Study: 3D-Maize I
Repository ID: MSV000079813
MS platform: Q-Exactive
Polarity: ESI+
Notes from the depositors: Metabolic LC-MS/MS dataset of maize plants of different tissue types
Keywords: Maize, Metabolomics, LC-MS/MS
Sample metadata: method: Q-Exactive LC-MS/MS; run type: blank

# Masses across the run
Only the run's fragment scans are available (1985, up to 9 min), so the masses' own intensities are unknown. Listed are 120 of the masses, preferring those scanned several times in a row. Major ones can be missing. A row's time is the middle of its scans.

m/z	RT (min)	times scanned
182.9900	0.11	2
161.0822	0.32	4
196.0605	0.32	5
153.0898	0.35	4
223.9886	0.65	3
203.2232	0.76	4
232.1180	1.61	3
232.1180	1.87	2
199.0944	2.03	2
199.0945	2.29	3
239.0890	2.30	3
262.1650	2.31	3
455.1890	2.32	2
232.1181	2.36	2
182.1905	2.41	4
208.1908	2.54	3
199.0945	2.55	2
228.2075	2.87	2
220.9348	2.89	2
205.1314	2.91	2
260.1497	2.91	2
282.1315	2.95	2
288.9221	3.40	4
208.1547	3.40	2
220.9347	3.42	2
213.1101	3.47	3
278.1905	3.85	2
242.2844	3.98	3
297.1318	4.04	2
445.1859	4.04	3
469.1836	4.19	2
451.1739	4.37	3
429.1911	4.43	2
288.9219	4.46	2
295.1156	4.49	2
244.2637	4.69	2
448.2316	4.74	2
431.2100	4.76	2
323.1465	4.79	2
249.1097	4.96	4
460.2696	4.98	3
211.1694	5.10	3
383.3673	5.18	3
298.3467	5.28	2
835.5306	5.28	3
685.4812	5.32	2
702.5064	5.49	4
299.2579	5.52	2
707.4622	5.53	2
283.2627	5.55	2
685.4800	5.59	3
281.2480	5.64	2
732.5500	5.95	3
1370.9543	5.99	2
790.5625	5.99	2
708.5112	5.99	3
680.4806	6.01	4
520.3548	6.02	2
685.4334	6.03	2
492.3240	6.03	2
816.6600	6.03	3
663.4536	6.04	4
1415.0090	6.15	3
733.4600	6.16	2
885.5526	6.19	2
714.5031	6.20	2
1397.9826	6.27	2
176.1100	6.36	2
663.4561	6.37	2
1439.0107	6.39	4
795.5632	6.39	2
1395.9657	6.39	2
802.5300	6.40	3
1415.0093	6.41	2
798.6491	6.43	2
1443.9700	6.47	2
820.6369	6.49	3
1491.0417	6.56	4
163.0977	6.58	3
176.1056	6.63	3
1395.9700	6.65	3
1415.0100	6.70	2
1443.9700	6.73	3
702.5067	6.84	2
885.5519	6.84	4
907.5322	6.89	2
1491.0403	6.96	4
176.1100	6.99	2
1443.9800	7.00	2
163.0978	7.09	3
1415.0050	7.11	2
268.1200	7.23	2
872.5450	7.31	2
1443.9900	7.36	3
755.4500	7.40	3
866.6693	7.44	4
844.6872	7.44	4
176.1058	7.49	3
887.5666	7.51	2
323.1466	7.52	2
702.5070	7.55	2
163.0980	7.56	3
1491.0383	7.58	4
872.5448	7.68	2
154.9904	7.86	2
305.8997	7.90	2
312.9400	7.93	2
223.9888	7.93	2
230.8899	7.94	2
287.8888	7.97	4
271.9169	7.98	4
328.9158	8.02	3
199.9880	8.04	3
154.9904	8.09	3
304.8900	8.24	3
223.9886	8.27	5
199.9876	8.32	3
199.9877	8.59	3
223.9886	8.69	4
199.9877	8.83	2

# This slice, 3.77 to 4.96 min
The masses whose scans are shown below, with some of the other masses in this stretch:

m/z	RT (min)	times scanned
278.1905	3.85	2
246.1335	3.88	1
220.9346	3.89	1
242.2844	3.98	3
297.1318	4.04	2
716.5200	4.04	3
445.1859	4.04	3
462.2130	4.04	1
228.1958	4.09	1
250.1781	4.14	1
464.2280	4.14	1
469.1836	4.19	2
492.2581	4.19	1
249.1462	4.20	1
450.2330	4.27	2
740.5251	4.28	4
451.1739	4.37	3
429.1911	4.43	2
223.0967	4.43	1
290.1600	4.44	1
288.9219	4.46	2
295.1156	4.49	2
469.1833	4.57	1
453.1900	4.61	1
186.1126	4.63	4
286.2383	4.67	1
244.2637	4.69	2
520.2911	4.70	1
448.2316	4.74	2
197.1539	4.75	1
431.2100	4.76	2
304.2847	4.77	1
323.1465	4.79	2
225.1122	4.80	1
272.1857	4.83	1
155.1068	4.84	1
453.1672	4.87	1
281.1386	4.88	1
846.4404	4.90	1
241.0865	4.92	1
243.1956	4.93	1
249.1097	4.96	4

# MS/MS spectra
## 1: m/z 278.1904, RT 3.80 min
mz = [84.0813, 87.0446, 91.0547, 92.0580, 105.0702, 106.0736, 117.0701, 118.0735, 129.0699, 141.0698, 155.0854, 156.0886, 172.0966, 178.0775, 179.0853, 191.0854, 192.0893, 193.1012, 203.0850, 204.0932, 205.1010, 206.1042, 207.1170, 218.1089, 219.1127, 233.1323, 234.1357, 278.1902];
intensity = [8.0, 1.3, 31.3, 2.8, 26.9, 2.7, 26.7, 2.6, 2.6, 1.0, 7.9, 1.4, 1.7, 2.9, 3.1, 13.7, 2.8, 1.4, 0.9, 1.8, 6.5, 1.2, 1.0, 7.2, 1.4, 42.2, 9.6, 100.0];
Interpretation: Ion formula C20H24N+; adduct and structure open. (p = 1.00). Likely class: Dibenzocycloheptenes.
Annotated peaks: 278.1902 precursor; 233.1323 C18H17+ loss of C2H7N; 218.1089 C17H14+•; 205.1010 C16H13+ loss of C4H11N; 191.0854 C15H11+ loss of C5H13N; 179.0853 C14H11+ loss of C6H13N; 155.0854 C12H11+ loss of C8H13N; 129.0699 C10H9+ loss of C10H15N; 117.0701 C9H9+ loss of C11H15N; 105.0702 C8H9+ loss of C12H15N; 91.0547 C7H7+ loss of C13H17N; 84.0813 C5H10N+ loss of C15H14

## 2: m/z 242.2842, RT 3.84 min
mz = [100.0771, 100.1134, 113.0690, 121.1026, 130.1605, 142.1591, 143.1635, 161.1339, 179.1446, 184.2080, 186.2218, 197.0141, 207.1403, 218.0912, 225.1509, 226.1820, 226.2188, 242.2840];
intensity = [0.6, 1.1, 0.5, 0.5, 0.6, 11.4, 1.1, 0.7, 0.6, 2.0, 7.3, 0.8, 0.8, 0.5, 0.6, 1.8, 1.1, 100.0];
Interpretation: [M]+ of C16H36N: Tetrabutylammonium, CCCC[N+](CCCC)(CCCC)CCCC. (p = 0.93).
Structure candidates for C16H36N [M]+, most likely first: 0.93 Tetrabutylammonium, CCCC[N+](CCCC)(CCCC)CCCC; 0.07 none of these
Annotated peaks: 242.2840 precursor; 186.2218 C12H28N+ loss of C4H8; 142.1591 C9H20N+ loss of C7H16; 130.1605 C8H20N+ loss of C8H16; 100.1134 C6H14N+ loss of C10H22

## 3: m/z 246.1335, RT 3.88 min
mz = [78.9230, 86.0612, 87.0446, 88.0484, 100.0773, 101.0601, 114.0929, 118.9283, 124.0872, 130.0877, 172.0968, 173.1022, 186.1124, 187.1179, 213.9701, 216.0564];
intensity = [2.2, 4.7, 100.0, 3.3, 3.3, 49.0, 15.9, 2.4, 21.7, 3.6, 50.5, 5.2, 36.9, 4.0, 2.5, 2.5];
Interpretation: C11H20NO5+; most likely C11H19NO5 as [M+H]+. No structure assigned. (p = 0.91). Likely class: Carboxylic acids and derivatives.
Structure candidates for C11H19NO5 [M+H]+, most likely first: 0.14 CCC(=O)OCCN(CCOC(C)=O)C(C)=O (in silico); 0.05 CCC(=O)N(CCOC(C)=O)CCOC(C)=O (in silico); 0.81 none of these
Annotated peaks: 186.1124 C9H16NO3+ loss of C2H4O2; 172.0968 C8H14NO3+ loss of C3H6O2; 101.0601 C5H9O2+ loss of C6H11NO3; 87.0446 C4H7O2+ loss of C7H13NO3; 86.0612 C4H8NO+ loss of C7H12O4

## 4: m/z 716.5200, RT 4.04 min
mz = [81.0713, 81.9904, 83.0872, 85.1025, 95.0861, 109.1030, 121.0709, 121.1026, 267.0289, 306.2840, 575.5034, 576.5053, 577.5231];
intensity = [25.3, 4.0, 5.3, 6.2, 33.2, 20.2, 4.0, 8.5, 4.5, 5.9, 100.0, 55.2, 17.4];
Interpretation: PE 34:2, C39H74NO8P, [M+H]+; phosphatidylethanolamine by its class-specific fragments. Only the total of carbons and double bonds is known.
Annotated peaks: 577.5231 C37H69O4+ loss of C2H6NO4P; 575.5034 C37H67O4+ loss of C2H8NO4P; 121.1026 C9H13+; 95.0861 C7H11+; 85.1025 C6H13+

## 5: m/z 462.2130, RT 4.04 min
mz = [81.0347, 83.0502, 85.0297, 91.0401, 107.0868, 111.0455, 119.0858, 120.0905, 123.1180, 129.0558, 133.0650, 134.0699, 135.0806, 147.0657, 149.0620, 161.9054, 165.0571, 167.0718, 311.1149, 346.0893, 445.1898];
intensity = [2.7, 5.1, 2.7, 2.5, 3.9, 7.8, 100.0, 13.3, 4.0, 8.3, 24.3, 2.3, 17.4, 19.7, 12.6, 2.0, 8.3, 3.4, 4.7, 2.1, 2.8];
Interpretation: C24H32NO8+; most likely C24H28O8 as [M+NH4]+. No structure assigned. (p = 0.96).
Annotated peaks: 311.1149 C15H19O7+ loss of C9H13NO; 147.0657 C6H11O4+; 135.0806 C9H11O+; 133.0650 C9H9O+; 129.0558 C6H9O3+; 119.0858 C9H11+; 83.0502 C5H7O+

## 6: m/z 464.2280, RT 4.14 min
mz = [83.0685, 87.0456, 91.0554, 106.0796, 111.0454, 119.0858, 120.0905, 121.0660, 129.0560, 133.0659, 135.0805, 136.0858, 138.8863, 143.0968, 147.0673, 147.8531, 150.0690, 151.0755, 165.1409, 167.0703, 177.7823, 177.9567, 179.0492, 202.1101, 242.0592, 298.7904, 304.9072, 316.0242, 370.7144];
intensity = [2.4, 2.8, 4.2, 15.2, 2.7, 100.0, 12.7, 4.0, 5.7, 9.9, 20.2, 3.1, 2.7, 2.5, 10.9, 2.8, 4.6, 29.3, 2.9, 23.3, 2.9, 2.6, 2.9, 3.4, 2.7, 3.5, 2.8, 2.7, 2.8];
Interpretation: C24H34NO8+; most likely C24H30O8 as [M+NH4]+. No structure assigned. (p = 0.90).
Structure candidates for C24H30O8 [M+NH4]+, most likely first: 0.16 COc1ccc(C2OCC3OC(c4ccc(C)c(C)c4)OC(C(O)CO)C3O2)cc1OC; 0.03 COc1ccc(C2OC3COC(c4ccc(C)c(C)c4)OC3C(C(O)CO)O2)cc1OC; 0.81 none of these
Annotated peaks: 167.0703 C9H11O3+; 151.0755 C9H11O2+; 135.0805 C9H11O+; 133.0659 C9H9O+; 129.0560 C6H9O3+; 119.0858 C9H11+; 91.0554 C7H7+

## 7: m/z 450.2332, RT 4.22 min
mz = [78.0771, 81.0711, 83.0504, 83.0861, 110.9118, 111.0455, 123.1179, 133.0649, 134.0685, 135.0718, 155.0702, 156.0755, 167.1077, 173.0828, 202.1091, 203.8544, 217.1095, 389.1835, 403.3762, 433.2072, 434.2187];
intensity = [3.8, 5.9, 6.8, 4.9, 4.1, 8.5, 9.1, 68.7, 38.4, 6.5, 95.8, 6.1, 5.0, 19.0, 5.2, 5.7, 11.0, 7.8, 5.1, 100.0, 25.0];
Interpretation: Tentatively 1,4,7,14,17,20-hexaoxacyclohexacosane-8,13,21,26-tetrone, O=C1CCCCC(=O)OCCOCCOC(=O)CCCCC(=O)OCCOCCO1 (C20H32O10, [M+NH4]+). This scan alone may not settle the call. (p = 0.62).
Structure candidates for C20H32O10 [M+NH4]+, most likely first: 0.62 1,4,7,14,17,20-hexaoxacyclohexacosane-8,13,21,26-tetrone, O=C1CCCCC(=O)OCCOCCOC(=O)CCCCC(=O)OCCOCCO1; 0.38 none of these
Annotated peaks: 434.2187 C20H34O10+•; 433.2072 C20H33O10+ loss of NH3; 389.1835 C18H29O9+ loss of C2H7NO; 217.1095 C13H15NO2+•; 202.1091 C9H16NO4+; 167.1077 C10H15O2+; 155.0702 C8H11O3+; 133.0649 C9H9O+; 123.1179 C9H15+; 83.0861 C6H11+; 83.0504 C5H7O+; 81.0711 C6H9+

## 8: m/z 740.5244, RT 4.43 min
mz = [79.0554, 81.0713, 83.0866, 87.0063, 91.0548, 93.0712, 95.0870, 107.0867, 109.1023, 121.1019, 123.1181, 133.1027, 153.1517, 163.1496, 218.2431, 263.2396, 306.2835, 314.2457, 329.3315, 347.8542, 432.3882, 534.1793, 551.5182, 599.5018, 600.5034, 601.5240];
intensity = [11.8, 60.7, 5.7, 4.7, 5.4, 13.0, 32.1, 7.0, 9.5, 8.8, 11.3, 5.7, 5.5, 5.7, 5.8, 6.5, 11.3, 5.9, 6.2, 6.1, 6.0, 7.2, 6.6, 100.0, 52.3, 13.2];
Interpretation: phosphatidylethanolamine; PE 36:4; C41H74NO8P; [M+H]+. Sum composition; the individual chains are not resolved.
Annotated peaks: 601.5240 C39H69O4+ loss of C2H6NO4P; 600.5034 C38H66NO4+ loss of C3H9O4P; 551.5182 C39H67O+ loss of C2H8NO7P; 263.2396 C18H31O+; 163.1496 C12H19+; 133.1027 C10H13+; 123.1181 C9H15+; 121.1019 C9H13+; 109.1023 C8H13+; 107.0867 C8H11+; 93.0712 C7H9+; 91.0548 C7H7+; 83.0866 C6H11+; 79.0554 C6H7+

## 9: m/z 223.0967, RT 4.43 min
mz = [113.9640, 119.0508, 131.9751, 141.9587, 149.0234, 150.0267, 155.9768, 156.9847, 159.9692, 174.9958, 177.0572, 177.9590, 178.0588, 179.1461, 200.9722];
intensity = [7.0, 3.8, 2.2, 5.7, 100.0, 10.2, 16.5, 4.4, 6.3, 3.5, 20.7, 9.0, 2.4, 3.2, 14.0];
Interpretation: [M+H]+ of C12H14O4: Diethyl phthalate, CCOC(=O)c1ccccc1C(=O)OCC. (p = 0.94). Likely class: Benzene and substituted derivatives.
Structure candidates for C12H14O4 [M+H]+, most likely first: 0.94 Diethyl phthalate, CCOC(=O)c1ccccc1C(=O)OCC; 0.06 none of these
Annotated peaks: 149.0234 C8H5O3+ loss of C4H10O

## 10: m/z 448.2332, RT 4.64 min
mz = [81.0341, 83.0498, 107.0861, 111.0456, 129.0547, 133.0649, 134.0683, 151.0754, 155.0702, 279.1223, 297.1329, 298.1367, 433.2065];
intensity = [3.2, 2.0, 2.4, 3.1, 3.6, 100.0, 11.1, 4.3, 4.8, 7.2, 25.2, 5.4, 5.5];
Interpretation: C24H34NO7+; most likely C24H30O7 as [M+NH4]+. No structure assigned. (p = 0.91). Likely class: Benzene and substituted derivatives.
Annotated peaks: 297.1329 C15H21O6+ loss of C9H13NO; 279.1223 C15H19O5+ loss of C9H15NO2; 155.0702 C8H11O3+; 151.0754 C9H11O2+; 133.0649 C9H9O+

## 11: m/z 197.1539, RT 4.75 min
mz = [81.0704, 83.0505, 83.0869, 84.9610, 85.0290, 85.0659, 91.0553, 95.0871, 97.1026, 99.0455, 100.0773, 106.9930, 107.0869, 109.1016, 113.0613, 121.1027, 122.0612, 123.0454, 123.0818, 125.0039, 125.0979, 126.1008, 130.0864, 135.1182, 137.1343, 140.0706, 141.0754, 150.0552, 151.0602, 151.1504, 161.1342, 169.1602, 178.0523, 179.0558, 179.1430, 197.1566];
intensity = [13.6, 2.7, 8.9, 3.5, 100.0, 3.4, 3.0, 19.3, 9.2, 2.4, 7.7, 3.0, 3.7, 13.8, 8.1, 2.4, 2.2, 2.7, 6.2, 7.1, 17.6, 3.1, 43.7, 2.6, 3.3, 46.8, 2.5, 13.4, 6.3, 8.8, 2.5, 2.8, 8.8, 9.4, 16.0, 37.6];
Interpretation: Ion formula C12H21O2+; adduct and structure open. (p = 0.99).
Annotated peaks: 197.1566 precursor; 179.1430 C12H19O+ loss of H2O; 123.0818 C8H11O+ loss of C4H10O; 109.1016 C8H13+ loss of C4H8O2; 85.0290 C4H5O2+ loss of C8H16; 81.0704 C6H9+ loss of C6H12O2

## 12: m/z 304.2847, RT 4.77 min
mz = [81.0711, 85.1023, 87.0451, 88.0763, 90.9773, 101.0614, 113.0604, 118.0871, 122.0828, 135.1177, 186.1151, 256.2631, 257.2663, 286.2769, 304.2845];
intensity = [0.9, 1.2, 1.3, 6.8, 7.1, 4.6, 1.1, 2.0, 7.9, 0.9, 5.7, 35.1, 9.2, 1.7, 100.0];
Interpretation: Ion formula C17H38NO3+; adduct and structure open. (p = 0.91).
Annotated peaks: 304.2845 precursor; 286.2769 C17H36NO2+ loss of H2O; 256.2631 C16H34NO+ loss of CH4O2; 118.0871 C5H12NO2+ loss of C12H26O; 88.0763 C4H10NO+

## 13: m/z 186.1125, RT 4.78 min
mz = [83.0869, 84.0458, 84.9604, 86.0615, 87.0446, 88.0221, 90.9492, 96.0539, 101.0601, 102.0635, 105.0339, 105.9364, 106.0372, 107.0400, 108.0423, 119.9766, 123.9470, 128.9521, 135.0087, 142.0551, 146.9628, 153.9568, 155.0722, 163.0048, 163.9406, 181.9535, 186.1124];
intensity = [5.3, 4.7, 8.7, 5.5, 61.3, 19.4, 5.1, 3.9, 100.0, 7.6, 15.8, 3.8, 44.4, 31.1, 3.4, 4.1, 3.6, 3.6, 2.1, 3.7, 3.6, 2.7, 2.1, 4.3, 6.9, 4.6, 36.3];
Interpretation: Ion formula C9H16NO3+; adduct and structure open. (p = 0.97).
Annotated peaks: 186.1124 precursor; 105.0339 C7H5O+; 101.0601 C5H9O2+ loss of C4H7NO; 87.0446 C4H7O2+ loss of C5H9NO

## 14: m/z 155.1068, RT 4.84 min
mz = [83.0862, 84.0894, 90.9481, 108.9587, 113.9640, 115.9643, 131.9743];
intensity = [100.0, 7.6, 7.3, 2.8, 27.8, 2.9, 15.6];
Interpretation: Ion formula C9H15O2+; adduct and structure open. (p = 0.97).
Structure candidates for C9H14O2 [M+H]+, most likely first: 0.21 [(E)-hex-3-enyl] prop-2-enoate, C=CC(=O)OCCC=CCC; 0.79 none of these
Annotated peaks: 83.0862 C6H11+ loss of C3H4O2

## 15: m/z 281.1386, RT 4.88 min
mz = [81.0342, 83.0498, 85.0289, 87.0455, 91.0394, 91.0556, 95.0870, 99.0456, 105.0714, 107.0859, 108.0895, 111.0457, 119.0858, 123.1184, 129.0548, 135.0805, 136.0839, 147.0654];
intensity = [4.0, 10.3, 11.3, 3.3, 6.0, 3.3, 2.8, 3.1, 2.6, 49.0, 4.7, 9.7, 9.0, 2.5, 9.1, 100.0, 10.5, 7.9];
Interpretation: Ion formula C15H21O5+; adduct and structure open. (p = 0.99).
Structure candidates for C15H22O6 [M+H-H2O]+, most likely first: 0.09 Cc1ccc(C2OC(CO)C(O)C(C(O)CO)O2)cc1C; 0.05 Cc1ccc(C2OCC(O)C(C(O)C(O)CO)O2)c(C)c1; 0.86 none of these
Annotated peaks: 147.0654 C6H11O4+ loss of C9H10O; 135.0805 C9H11O+ loss of C6H10O4; 129.0548 C6H9O3+ loss of C9H12O2; 119.0858 C9H11+ loss of C6H10O5; 107.0859 C8H11+ loss of C7H10O5; 91.0394 C3H7O3+ loss of C12H14O2; 85.0289 C4H5O2+ loss of C11H16O3; 83.0498 C5H7O+ loss of C10H14O4

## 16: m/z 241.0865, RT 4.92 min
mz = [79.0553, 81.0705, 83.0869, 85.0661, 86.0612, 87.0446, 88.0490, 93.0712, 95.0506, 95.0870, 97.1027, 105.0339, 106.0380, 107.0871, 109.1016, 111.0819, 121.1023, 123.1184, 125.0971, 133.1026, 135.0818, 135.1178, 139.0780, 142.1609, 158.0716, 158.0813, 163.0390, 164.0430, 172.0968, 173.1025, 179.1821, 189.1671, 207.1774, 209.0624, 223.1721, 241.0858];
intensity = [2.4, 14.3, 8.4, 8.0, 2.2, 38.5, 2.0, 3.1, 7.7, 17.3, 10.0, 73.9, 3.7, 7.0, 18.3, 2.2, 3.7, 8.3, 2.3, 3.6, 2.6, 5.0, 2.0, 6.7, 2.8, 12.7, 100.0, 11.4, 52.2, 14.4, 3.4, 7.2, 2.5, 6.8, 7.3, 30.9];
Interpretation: C15H13O3+; most likely C15H12O3 as [M+H]+. No structure assigned. (p = 1.00).
Annotated peaks: 241.0858 precursor; 163.0390 C9H7O3+ loss of C6H6; 105.0339 C7H5O+ loss of C8H8O2; 87.0446 C4H7O2+ loss of C11H6O

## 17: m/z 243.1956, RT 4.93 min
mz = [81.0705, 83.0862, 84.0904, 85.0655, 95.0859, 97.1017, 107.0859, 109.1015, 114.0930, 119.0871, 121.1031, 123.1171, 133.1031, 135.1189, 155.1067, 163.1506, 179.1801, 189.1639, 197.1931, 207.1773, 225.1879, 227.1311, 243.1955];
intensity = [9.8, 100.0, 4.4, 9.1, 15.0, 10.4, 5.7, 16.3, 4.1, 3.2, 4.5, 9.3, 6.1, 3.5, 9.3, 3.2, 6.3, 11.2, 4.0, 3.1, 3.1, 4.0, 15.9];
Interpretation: C14H27O3+; most likely C14H26O3 as [M+H]+. No structure assigned. (p = 0.92).
Annotated peaks: 243.1955 precursor; 189.1639 C14H21+ loss of 3 H2O; 179.1801 C13H23+ loss of CH2O2 + H2O; 155.1067 C9H15O2+ loss of C5H12O; 123.1171 C9H15+ loss of C5H12O3; 109.1015 C8H13+ loss of C6H14O3; 107.0859 C8H11+; 97.1017 C7H13+ loss of C7H14O3; 95.0859 C7H11+ loss of C7H16O3; 85.0655 C5H9O+ loss of C9H18O2; 83.0862 C6H11+ loss of C8H16O3; 81.0705 C6H9+ loss of C8H18O3

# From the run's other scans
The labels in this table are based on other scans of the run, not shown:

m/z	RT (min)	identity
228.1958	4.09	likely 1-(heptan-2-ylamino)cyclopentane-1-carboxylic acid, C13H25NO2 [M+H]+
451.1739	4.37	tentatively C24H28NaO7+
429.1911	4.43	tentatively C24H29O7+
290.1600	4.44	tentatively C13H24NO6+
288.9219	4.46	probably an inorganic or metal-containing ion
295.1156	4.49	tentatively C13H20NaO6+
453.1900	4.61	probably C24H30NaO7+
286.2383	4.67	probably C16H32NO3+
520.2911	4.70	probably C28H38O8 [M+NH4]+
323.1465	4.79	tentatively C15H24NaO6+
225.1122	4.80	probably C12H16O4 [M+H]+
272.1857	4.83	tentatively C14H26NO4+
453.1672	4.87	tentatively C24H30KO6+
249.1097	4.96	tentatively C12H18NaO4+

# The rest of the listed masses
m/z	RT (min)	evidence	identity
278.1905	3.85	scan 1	C20H24N+
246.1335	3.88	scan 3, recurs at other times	probably C11H19NO5 [M+H]+ (perhaps background, or a peak's tail)
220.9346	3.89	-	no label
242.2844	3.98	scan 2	Tetrabutylammonium, C16H36N [M]+, usually a lab contaminant
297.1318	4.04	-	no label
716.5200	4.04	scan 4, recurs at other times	PE 34:2, C39H74NO8P [M+H]+ (perhaps background, or a peak's tail)
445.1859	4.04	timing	probably [M+H]+ of the molecule that gives 462.2130 (C24H28O8)
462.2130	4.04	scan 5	probably C24H28O8 [M+NH4]+
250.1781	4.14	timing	probably [M+Na]+ of the molecule that gives 228.1958 (C13H25NO2)
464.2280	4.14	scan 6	probably C24H30O8 [M+NH4]+
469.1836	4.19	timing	probably [M+Na]+ of the molecule that gives 464.2280 (C24H30O8)
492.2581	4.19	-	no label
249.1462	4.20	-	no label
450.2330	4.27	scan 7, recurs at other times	tentatively 1,4,7,14,17,20-hexaoxacyclohexacosane-8,13,21,26-tetrone, C20H32O10 [M+NH4]+, usually a lab contaminant (perhaps background, or a peak's tail)
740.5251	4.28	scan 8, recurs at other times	PE 36:4, C41H74NO8P [M+H]+ (perhaps background, or a peak's tail)
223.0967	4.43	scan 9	Diethyl phthalate, C12H14O4 [M+H]+, usually a lab contaminant
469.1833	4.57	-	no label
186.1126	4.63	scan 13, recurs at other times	C9H16NO3+ (perhaps background, or a peak's tail)
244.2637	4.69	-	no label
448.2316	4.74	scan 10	probably C24H30O7 [M+NH4]+
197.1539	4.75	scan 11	C12H21O2+
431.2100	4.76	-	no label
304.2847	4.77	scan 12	C17H38NO3+
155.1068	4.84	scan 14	C9H15O2+
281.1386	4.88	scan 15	C15H21O5+
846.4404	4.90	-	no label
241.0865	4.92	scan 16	probably C15H12O3 [M+H]+
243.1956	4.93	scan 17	probably C14H26O3 [M+H]+

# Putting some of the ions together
- At 4.04 min, 2 masses probably come from one molecule, C24H28O8: 462.2130 [M+NH4]+ and 445.1859 [M+H]+.
- At 4.09 min, 2 masses probably come from one molecule, likely 1-(heptan-2-ylamino)cyclopentane-1-carboxylic acid (C13H25NO2): 228.1958 [M+H]+ and 250.1781 [M+Na]+.
- At 4.14 min, 2 masses probably come from one molecule, C24H30O8: 464.2280 [M+NH4]+ and 469.1836 [M+Na]+.